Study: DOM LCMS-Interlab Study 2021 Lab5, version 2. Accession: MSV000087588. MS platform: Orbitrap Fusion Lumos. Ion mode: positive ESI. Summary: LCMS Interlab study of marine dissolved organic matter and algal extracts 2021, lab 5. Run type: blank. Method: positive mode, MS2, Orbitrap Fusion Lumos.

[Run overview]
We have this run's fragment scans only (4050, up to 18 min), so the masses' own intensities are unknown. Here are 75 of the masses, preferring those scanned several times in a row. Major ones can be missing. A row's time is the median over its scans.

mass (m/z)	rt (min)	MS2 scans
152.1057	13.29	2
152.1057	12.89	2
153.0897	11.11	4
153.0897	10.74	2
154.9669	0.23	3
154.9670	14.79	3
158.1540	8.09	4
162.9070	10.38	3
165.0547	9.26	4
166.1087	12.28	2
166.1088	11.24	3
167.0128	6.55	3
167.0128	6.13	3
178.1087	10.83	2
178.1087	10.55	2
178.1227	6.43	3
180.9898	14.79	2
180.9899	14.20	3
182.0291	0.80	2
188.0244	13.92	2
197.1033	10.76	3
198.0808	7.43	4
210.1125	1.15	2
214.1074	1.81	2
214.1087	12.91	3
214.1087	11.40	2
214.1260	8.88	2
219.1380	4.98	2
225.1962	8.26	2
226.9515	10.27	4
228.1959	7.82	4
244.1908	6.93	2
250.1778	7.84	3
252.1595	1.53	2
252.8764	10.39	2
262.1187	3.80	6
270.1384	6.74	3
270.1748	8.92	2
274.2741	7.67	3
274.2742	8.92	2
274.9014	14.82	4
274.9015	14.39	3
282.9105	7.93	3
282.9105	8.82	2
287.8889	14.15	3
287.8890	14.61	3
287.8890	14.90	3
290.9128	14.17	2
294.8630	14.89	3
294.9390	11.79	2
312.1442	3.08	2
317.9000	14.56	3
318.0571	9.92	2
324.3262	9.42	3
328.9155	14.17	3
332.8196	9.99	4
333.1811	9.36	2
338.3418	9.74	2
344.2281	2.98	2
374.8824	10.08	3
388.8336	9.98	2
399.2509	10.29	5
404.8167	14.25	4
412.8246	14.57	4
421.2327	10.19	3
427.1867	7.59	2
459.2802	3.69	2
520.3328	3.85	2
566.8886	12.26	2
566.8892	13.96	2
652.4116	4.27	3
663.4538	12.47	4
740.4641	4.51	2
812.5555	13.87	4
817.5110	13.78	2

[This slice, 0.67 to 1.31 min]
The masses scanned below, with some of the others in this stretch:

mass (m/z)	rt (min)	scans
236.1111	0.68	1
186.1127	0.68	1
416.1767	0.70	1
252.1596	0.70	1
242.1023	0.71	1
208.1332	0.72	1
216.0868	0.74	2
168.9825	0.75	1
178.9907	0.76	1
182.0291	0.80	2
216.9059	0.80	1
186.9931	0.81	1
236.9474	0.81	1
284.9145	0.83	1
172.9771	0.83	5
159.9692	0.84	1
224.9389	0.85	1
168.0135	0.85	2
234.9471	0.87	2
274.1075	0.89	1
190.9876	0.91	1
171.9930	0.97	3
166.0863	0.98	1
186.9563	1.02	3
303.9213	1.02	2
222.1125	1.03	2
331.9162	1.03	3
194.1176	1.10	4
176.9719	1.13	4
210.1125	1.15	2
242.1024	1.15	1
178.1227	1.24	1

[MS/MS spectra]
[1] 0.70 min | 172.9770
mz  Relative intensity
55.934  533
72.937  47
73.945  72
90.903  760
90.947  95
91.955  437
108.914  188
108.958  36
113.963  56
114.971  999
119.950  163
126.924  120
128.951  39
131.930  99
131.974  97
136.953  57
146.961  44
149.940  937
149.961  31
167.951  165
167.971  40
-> Likely inorganic or metal-containing ion.

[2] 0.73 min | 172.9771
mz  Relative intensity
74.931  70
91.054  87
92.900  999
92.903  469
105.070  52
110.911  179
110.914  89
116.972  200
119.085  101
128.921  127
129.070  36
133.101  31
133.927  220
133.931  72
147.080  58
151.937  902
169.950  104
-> Likely inorganic or metal-containing ion.

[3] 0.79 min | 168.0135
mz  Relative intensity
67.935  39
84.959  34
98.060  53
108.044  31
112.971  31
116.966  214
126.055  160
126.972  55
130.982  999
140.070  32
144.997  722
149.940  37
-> Formula: undetermined. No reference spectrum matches.

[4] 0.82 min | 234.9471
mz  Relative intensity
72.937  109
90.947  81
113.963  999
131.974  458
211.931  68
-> Likely inorganic or metal-containing ion.

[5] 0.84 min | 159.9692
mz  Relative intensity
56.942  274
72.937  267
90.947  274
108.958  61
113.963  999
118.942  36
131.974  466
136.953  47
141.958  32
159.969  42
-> Likely inorganic or metal-containing ion.

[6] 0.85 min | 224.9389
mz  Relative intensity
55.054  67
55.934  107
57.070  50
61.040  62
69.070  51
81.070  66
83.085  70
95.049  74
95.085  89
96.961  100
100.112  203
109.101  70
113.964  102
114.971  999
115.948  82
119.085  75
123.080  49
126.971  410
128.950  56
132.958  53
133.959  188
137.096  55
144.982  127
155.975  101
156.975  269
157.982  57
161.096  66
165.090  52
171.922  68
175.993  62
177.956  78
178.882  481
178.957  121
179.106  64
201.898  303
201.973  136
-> Likely inorganic or metal-containing ion.

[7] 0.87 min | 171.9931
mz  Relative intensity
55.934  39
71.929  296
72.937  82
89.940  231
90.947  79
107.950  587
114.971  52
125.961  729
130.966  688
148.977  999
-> Likely inorganic or metal-containing ion.

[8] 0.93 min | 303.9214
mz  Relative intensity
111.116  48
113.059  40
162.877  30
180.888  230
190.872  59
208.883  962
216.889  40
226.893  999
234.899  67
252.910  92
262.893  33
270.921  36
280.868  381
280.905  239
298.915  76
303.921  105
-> Likely inorganic or metal-containing ion.

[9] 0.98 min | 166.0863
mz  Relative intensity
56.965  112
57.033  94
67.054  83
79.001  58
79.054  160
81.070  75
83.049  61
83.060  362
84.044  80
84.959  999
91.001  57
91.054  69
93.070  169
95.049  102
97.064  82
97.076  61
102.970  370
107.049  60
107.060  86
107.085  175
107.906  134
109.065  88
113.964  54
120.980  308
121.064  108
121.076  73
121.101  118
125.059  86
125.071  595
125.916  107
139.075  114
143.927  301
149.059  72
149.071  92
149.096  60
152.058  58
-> Ion formula probably C9H12NO2+. Some main peaks are unassigned, so the spectrum may be mixed.

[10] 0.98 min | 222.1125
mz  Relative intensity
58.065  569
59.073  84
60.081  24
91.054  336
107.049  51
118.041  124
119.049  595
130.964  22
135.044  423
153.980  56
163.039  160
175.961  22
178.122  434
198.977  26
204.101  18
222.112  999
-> Ion formula C12H16NO3+; adduct and structure open.
Peaks:
  58.065 = C3H8N+
  60.081 = C3H10N+
  91.054 = C7H7+
  107.049 = C7H7O+
  118.041 = C8H6O+•
  119.049 = C8H7O+
  135.044 = C8H7O2+ (C4H9NO lost)
  163.039 = C9H7O3+ (C3H9N lost)
  178.122 = C11H16NO+ (CO2 lost)
  222.112 = C12H16NO3+ (precursor)

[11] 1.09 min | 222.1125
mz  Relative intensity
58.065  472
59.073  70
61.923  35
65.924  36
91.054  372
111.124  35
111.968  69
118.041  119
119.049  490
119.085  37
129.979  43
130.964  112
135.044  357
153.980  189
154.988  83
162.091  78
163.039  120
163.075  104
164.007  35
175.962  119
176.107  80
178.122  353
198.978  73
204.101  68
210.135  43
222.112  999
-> Ion formula C12H16NO3+; adduct and structure open.
Peaks:
  58.065 = C3H8N+
  91.054 = C7H7+
  118.041 = C8H6O+•
  119.049 = C8H7O+
  119.085 = C9H11+
  135.044 = C8H7O2+ (C4H9NO lost)
  162.091 = C10H12NO+ (C2H4O2 lost)
  163.039 = C9H7O3+ (C3H9N lost)
  163.075 = C10H11O2+ (C2H5NO lost)
  176.107 = C11H14NO+ (CH2O2 lost)
  178.122 = C11H16NO+ (CO2 lost)
  204.101 = C12H14NO2+ (H2O lost)
  222.112 = C12H16NO3+ (precursor)

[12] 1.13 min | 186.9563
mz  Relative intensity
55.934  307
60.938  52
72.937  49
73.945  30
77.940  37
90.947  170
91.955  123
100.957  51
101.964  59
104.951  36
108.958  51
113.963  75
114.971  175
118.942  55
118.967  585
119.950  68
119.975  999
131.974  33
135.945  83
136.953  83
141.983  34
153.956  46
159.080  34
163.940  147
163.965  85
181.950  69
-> Likely inorganic or metal-containing ion.

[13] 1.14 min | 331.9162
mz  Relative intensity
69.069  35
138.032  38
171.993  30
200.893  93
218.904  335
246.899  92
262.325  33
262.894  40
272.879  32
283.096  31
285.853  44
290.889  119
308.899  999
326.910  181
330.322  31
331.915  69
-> Likely inorganic or metal-containing ion.

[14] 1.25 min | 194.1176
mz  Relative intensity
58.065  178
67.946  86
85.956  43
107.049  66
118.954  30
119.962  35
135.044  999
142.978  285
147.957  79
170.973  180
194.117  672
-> C11H16NO2+; most likely C11H15NO2 as [M+H]+. No structure assigned. A better scan would help confirm this.
Peaks:
  58.065 = C3H8N+
  107.049 = C7H7O+ (C4H9NO lost)
  135.044 = C8H7O2+ (C3H9N lost)
  194.117 = C11H16NO2+ (precursor)

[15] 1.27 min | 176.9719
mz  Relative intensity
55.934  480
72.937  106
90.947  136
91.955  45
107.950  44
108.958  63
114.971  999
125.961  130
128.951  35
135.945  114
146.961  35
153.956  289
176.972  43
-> Likely inorganic or metal-containing ion.

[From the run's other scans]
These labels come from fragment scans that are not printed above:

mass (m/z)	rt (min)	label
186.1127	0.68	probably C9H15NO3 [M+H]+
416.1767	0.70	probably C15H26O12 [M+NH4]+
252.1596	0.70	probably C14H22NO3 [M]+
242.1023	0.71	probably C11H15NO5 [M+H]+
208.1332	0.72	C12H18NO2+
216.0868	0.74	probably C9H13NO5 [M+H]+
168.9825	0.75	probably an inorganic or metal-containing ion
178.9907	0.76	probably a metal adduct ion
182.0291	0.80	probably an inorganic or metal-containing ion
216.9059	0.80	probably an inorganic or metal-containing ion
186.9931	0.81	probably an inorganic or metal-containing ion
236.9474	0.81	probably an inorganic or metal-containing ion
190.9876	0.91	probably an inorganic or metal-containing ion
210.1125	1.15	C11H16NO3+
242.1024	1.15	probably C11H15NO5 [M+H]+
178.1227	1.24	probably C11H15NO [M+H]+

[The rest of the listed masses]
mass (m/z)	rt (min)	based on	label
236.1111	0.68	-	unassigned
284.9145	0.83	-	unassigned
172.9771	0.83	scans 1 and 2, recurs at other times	probably an inorganic or metal-containing ion (perhaps background, or a peak's tail)
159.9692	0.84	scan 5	probably an inorganic or metal-containing ion
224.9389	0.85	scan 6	probably an inorganic or metal-containing ion
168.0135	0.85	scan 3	unassigned
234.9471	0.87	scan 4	probably an inorganic or metal-containing ion
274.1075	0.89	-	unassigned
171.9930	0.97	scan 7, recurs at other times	probably an inorganic or metal-containing ion (perhaps background, or a peak's tail)
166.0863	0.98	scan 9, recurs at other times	tentatively C9H12NO2+ (the spectrum may be mixed) (perhaps background, or a peak's tail)
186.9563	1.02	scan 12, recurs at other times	probably an inorganic or metal-containing ion (perhaps background, or a peak's tail)
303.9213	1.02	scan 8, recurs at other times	probably an inorganic or metal-containing ion (perhaps background, or a peak's tail)
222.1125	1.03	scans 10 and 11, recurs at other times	C12H16NO3+ (perhaps background, or a peak's tail)
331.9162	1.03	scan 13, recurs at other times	probably an inorganic or metal-containing ion (perhaps background, or a peak's tail)
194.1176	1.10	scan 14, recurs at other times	probably C11H15NO2 [M+H]+ (perhaps background, or a peak's tail)
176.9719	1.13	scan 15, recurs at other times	probably an inorganic or metal-containing ion (perhaps background, or a peak's tail)